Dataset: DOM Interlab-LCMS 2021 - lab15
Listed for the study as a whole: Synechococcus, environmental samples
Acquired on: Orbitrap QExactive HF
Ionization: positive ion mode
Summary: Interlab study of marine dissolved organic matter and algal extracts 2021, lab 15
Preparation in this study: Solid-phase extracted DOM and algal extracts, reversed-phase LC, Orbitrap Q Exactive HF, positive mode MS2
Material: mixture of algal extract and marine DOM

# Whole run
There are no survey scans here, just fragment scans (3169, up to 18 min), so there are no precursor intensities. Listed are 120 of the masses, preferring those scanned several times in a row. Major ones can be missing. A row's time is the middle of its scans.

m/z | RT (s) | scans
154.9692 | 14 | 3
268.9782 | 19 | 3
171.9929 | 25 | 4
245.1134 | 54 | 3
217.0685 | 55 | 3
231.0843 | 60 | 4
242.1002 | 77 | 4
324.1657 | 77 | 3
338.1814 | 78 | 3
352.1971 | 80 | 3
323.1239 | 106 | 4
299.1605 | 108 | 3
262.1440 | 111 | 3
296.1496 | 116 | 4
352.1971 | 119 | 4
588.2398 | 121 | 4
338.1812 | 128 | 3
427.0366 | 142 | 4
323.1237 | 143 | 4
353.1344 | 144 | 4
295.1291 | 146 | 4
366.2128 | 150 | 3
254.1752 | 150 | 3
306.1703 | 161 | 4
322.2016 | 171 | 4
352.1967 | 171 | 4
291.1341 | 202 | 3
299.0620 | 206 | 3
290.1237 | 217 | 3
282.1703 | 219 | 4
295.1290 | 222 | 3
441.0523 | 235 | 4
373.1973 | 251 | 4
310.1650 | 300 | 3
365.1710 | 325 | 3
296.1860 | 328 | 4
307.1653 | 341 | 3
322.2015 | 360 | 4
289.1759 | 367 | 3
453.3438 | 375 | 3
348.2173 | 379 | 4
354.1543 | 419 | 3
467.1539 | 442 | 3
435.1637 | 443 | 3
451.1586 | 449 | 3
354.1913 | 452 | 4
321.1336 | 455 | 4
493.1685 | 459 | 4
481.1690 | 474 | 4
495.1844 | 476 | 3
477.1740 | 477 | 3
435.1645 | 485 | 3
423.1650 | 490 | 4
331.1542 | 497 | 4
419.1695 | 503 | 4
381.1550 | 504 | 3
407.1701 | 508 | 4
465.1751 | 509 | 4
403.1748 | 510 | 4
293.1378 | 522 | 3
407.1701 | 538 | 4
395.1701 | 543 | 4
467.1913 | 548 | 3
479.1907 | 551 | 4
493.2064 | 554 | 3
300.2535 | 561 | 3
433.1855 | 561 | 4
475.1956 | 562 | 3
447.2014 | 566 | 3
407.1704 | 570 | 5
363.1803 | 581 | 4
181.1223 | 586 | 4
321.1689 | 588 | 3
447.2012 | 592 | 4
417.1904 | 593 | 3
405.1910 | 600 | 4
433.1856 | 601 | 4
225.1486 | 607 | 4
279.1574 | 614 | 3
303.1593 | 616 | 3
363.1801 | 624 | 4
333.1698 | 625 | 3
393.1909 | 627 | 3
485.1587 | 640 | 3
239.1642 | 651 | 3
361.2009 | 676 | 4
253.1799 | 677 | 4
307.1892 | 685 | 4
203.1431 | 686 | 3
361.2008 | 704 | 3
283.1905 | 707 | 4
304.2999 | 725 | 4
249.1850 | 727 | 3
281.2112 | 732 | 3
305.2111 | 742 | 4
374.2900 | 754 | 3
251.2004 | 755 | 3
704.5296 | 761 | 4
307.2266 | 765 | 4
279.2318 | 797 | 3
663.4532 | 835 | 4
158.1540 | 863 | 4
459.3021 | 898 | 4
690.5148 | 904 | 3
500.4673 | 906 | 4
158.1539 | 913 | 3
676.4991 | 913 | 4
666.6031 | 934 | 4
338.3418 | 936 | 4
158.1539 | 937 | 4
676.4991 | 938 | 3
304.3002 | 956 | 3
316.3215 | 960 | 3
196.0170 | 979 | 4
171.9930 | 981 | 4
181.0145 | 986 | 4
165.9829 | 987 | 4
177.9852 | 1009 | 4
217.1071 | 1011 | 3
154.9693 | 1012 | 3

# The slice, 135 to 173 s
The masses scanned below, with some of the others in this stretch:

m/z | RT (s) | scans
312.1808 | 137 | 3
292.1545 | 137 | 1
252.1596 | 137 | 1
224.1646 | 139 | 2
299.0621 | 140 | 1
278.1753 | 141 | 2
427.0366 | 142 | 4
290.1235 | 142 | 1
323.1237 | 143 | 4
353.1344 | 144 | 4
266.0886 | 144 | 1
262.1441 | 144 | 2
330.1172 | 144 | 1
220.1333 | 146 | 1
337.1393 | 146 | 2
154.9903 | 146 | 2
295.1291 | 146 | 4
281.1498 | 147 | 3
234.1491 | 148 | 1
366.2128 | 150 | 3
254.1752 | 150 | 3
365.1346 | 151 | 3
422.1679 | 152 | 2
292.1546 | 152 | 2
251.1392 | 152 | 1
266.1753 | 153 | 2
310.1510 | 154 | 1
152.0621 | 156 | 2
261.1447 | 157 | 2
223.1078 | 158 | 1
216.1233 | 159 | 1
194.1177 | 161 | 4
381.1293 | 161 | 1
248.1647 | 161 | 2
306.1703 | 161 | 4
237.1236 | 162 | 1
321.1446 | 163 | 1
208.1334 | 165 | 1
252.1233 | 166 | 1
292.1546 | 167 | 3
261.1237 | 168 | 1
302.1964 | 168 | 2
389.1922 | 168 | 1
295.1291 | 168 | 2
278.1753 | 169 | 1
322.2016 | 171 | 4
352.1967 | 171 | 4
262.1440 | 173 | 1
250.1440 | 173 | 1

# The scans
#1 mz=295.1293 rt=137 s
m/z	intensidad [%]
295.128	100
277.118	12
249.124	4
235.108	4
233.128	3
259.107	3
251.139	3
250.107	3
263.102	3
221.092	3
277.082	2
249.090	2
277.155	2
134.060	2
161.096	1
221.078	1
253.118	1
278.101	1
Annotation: Ion formula probably C14H19N2O5+. Estimated probability 0.54.
Annotated peaks: 134.060: C8H8NO+ | 161.096: C11H13O+ | 233.128: C13H17N2O2+ | 235.108: C12H15N2O3+ | 249.124: C13H17N2O3+ | 251.139: C13H19N2O3+ | 277.118: C14H17N2O4+ | 295.128: C14H19N2O5+ precursor

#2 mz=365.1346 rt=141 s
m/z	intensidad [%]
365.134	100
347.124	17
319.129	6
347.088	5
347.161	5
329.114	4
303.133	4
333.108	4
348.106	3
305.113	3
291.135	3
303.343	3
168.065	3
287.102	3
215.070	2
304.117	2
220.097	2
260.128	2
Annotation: Ion C17H21N2O7+, likely [M+H]+ of C17H20N2O7; structure open. Estimated probability 0.72.
Annotated peaks: 168.065: C8H10NO3+ | 215.070: C13H11O3+ | 220.097: C12H14NO3+ | 260.128: C15H18NO3+ | 291.135: C15H19N2O4+ | 305.113: C15H17N2O5+ | 319.129: C16H19N2O5+ | 329.114: C17H17N2O5+ | 347.124: C17H19N2O6+ | 365.134: C17H21N2O7+ precursor

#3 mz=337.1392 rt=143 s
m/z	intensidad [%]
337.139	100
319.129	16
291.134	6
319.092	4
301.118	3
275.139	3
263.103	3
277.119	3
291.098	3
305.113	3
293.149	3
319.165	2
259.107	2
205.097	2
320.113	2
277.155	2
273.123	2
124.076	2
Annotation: Ion formula probably C16H21N2O6+. Estimated probability 0.85.
Annotated peaks: 124.076: C7H10NO+ | 205.097: C11H13N2O2+ | 259.107: C14H15N2O3+ | 263.103: C13H15N2O4+ | 273.123: C15H17N2O3+ | 275.139: C15H19N2O3+ | 277.119: C14H17N2O4+ | 291.098: C14H15N2O5+ | 291.134: C15H19N2O4+ | 301.118: C16H17N2O4+ | 305.113: C15H17N2O5+ | 319.129: C16H19N2O5+ | 320.113: C16H18NO6+ | 337.139: C16H21N2O6+ precursor

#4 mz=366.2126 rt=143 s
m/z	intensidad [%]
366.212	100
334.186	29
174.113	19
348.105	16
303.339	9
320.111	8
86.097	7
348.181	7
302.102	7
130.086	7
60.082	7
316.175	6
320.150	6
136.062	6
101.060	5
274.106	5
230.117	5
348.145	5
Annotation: Small ions: 174.113 C8H16NO3+, 136.062 C5H6N5+, 130.086 C6H12NO2+, 101.060 C5H9O2+, 86.097 C5H12N+. Often a marker: 136.062 (protonated adenine), 86.097 (leucine or isoleucine immonium); isomers are possible.

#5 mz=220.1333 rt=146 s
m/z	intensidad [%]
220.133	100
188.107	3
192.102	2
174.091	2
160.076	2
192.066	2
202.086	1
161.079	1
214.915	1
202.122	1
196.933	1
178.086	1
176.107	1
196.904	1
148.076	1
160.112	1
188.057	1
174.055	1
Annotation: Composition C13H18NO2+; not identified further. Estimated probability 0.95.
Annotated peaks: 148.076: C9H10NO+ | 160.076: C10H10NO+ | 160.112: C11H14N+ | 174.091: C11H12NO+ | 176.107: C11H14NO+ | 178.086: C10H12NO2+ | 188.107: C12H14NO+ | 192.102: C11H14NO2+ | 202.122: C13H16NO+ | 220.133: C13H18NO2+ precursor

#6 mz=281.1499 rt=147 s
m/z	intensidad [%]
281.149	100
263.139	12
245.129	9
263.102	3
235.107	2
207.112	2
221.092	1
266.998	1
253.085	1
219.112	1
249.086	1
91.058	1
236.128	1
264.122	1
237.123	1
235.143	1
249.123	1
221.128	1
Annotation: Ion formula probably C14H21N2O4+. A better scan would help confirm this. Estimated probability 0.89.
Annotated peaks: 221.092: C11H13N2O3+ | 236.128: C13H18NO3+ | 245.129: C14H17N2O2+ | 263.139: C14H19N2O3+ | 281.149: C14H21N2O4+ precursor

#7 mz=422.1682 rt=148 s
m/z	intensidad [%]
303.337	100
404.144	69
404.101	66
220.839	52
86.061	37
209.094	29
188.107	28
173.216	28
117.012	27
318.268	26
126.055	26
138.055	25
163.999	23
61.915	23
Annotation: Small ions: 138.055 C7H8NO2+, 126.055 C6H8NO2+, 86.061 C4H8NO+.

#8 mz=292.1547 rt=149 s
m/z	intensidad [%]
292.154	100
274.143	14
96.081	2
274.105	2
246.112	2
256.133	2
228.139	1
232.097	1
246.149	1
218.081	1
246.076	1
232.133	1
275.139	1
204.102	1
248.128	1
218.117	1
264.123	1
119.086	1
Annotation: Ion C16H22NO4+, likely [M+H]+ of C16H21NO4; structure open.

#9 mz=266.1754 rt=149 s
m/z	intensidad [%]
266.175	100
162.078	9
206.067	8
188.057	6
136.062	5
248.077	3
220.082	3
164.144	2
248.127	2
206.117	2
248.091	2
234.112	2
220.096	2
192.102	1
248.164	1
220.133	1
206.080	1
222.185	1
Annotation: Ion formula probably C15H24NO3+. A better scan would help confirm this.

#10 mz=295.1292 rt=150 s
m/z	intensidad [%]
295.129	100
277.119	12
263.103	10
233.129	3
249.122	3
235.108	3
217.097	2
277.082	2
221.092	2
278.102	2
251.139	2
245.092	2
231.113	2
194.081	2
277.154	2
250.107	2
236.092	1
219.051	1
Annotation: Ion C14H19N2O5+, likely [M+H]+ of C14H18N2O5; structure open. Estimated probability 0.76.
Annotated peaks: 194.081: C10H12NO3+ | 217.097: C12H13N2O2+ | 221.092: C11H13N2O3+ | 231.113: C13H15N2O2+ | 233.129: C13H17N2O2+ | 235.108: C12H15N2O3+ | 236.092: C12H14NO4+ | 245.092: C13H13N2O3+ | 251.139: C13H19N2O3+ | 263.103: C13H15N2O4+ | 277.119: C14H17N2O4+ | 278.102: C14H16NO5+ | 295.129: C14H19N2O5+ precursor

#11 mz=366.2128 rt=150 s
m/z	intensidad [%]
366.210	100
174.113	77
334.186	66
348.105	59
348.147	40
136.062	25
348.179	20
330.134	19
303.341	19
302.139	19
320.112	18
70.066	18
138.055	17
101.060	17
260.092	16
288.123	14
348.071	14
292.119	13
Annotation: Small ions: 174.113 C8H16NO3+, 138.055 C7H8NO2+, 136.062 C5H6N5+, 101.060 C5H9O2+. Often a marker: 136.062 (protonated adenine); isomers are possible.

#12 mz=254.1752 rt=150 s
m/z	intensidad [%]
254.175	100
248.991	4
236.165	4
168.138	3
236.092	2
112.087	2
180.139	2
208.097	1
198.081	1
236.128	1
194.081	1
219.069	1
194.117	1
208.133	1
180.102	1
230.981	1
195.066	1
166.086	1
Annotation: Ion formula probably C14H24NO3+. The call may need more than this one scan.

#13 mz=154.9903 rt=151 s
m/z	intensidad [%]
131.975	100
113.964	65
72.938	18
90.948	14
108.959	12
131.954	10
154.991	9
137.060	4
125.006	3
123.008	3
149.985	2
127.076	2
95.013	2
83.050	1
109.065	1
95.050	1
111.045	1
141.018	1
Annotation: Reads as inorganic or metal-containing ion. Estimated probability 0.80.

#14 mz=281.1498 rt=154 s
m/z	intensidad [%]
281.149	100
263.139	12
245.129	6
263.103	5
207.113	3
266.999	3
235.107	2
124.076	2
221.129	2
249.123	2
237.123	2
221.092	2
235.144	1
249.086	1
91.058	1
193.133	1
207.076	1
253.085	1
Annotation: Composition C14H21N2O4+; not identified further.

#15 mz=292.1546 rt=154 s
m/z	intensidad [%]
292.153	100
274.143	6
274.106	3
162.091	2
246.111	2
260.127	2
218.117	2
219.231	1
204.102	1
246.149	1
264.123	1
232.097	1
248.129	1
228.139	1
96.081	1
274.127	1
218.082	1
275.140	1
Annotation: Ion C16H22NO4+, likely [M+H]+ of C16H21NO4; structure open.

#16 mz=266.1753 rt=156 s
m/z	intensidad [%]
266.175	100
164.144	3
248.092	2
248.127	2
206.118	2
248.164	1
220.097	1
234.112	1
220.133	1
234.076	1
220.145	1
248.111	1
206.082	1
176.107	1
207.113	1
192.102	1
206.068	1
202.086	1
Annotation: Composition C15H24NO3+; not identified further.

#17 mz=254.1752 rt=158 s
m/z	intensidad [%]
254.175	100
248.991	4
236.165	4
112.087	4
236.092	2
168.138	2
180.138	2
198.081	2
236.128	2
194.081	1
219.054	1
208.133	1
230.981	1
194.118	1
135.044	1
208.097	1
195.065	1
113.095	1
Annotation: Ion formula probably C14H24NO3+. The call may need more than this one scan.

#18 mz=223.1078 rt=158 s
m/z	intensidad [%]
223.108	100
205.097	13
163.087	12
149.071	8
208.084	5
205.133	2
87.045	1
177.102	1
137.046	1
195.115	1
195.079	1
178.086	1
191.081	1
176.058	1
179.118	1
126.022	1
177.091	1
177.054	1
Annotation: Ion C11H15N2O3+, likely [M+H]+ of C11H14N2O3; structure open. Estimated probability 0.80.
Annotated peaks: 87.045: C4H7O2+ | 149.071: C8H9N2O+ | 163.087: C9H11N2O+ | 177.054: C10H9O3+ | 177.102: C10H13N2O+ | 178.086: C10H12NO2+ | 179.118: C10H15N2O+ | 191.081: C10H11N2O2+ | 205.097: C11H13N2O2+ | 208.084: C10H12N2O3+• | 223.108: C11H15N2O3+ precursor

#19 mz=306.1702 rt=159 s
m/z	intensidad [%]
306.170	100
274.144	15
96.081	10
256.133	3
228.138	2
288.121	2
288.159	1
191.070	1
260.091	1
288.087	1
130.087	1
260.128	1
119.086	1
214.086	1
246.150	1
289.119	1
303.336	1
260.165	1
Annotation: Ion C17H24NO4+, likely [M+H]+ of C17H23NO4; structure open. Estimated probability 0.79.
Annotated peaks: 96.081: C6H10N+ | 119.086: C9H11+ | 130.087: C6H12NO2+ | 191.070: C11H11O3+ | 228.138: C15H18NO+ | 246.150: C15H20NO2+ | 256.133: C16H18NO2+ | 260.128: C15H18NO3+ | 274.144: C16H20NO3+ | 306.170: C17H24NO4+ precursor
Candidates for C17H23NO4 [M+H]+, with the chance of each: COC1CC=C2CCN3CCCC4(O)COC(=O)C=C4C23C1 (19%) | something else (81%)

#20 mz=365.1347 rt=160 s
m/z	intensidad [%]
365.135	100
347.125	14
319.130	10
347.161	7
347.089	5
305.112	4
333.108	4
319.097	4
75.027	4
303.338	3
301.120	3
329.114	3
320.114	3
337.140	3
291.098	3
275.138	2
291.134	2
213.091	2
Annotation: Ion formula probably C17H21N2O7+. Estimated probability 0.78.
Annotated peaks: 213.091: C14H13O2+ | 291.098: C14H15N2O5+ | 301.120: C16H17N2O4+ | 319.130: C16H19N2O5+ | 320.114: C16H18NO6+ | 329.114: C17H17N2O5+ | 337.140: C16H21N2O6+ | 347.125: C17H19N2O6+ | 365.135: C17H21N2O7+ precursor

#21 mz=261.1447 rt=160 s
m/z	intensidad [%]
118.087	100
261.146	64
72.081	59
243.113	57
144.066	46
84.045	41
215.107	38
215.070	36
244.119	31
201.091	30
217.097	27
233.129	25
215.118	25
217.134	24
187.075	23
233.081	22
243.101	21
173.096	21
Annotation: Ion C11H21N2O5+, likely [M+H]+ of C11H20N2O5; structure open.

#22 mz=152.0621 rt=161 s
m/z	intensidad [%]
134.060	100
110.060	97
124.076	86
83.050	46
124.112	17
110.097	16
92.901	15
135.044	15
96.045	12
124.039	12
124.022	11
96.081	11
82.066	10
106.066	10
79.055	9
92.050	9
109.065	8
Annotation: Unknown.

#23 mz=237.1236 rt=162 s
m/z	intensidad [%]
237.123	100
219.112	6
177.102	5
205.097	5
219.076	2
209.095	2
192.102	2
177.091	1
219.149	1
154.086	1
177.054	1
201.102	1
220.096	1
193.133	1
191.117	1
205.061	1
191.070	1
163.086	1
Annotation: Composition C12H17N2O3+; not identified further. Estimated probability 1.00.
Annotated peaks: 154.086: C8H12NO2+ | 163.086: C9H11N2O+ | 177.054: C10H9O3+ | 177.091: C11H13O2+ | 177.102: C10H13N2O+ | 191.070: C11H11O3+ | 192.102: C11H14NO2+ | 193.133: C11H17N2O+ | 201.102: C12H13N2O+ | 205.097: C11H13N2O2+ | 219.112: C12H15N2O2+ | 237.123: C12H17N2O3+ precursor

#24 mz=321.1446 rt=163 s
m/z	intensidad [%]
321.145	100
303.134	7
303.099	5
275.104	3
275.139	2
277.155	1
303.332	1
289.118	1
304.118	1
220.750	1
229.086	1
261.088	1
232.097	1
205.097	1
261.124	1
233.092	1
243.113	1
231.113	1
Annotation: Composition C16H21N2O5+; not identified further. Estimated probability 0.91.
Annotated peaks: 205.097: C11H13N2O2+ | 229.086: C14H13O3+ | 231.113: C13H15N2O2+ | 232.097: C13H14NO3+ | 233.092: C12H13N2O3+ | 243.113: C14H15N2O2+ | 261.088: C13H13N2O4+ | 261.124: C14H17N2O3+ | 275.104: C14H15N2O4+ | 277.155: C15H21N2O3+ | 303.134: C16H19N2O4+ | 321.145: C16H21N2O5+ precursor

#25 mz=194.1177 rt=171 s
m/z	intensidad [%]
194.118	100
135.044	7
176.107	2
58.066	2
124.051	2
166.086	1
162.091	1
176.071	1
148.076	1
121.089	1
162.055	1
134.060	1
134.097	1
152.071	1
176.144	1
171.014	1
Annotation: Composition C11H16NO2+; not identified further. Estimated probability 0.96.
Annotated peaks: 58.066: C3H8N+ | 121.089: C8H11N+• | 134.060: C8H8NO+ | 134.097: C9H12N+ | 135.044: C8H7O2+ | 148.076: C9H10NO+ | 152.071: C8H10NO2+ | 162.091: C10H12NO+ | 166.086: C9H12NO2+ | 176.107: C11H14NO+ | 194.118: C11H16NO2+ precursor

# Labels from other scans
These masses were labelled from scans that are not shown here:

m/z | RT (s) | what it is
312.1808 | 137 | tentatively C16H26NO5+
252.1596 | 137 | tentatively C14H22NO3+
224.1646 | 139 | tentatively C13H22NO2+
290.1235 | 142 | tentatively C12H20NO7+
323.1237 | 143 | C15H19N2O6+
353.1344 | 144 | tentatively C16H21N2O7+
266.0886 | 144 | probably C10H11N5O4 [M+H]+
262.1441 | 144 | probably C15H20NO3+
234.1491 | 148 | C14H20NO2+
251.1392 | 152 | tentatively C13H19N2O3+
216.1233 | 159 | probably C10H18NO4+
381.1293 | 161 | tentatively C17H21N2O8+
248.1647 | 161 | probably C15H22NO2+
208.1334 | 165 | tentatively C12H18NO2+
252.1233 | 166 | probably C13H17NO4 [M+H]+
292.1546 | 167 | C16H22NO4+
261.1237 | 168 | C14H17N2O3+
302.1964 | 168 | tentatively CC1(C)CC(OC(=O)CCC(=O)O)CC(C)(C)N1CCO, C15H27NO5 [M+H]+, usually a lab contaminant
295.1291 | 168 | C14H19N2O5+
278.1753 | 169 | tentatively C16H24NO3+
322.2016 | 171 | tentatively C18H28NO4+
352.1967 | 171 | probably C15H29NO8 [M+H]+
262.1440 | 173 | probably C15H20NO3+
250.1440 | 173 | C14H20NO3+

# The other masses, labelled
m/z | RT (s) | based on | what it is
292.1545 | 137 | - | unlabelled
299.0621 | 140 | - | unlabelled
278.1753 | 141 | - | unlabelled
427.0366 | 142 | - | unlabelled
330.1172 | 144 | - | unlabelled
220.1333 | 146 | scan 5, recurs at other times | C13H18NO2+ (perhaps background, or a peak's tail)
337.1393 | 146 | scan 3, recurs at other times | tentatively C16H21N2O6+ (perhaps background, or a peak's tail)
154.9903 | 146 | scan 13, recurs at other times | probably an inorganic or metal-containing ion (perhaps background, or a peak's tail)
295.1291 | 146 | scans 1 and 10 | probably C14H18N2O5 [M+H]+
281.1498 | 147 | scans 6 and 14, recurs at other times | tentatively C14H21N2O4+ (perhaps background, or a peak's tail)
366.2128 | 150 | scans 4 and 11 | unlabelled
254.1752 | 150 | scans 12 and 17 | tentatively C14H24NO3+
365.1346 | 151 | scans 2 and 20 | probably C17H20N2O7 [M+H]+
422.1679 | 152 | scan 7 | unlabelled
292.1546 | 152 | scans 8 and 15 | probably C16H21NO4 [M+H]+
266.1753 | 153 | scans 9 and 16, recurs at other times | tentatively C15H24NO3+ (perhaps background, or a peak's tail)
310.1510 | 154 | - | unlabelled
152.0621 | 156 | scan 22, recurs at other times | unlabelled (perhaps background, or a peak's tail)
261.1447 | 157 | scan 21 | probably C11H20N2O5 [M+H]+
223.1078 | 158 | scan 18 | probably C11H14N2O3 [M+H]+
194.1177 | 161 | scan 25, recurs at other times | C11H16NO2+ (perhaps background, or a peak's tail)
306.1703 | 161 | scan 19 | probably C17H23NO4 [M+H]+
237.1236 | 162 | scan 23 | C12H17N2O3+
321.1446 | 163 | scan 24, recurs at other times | C16H21N2O5+ (perhaps background, or a peak's tail)
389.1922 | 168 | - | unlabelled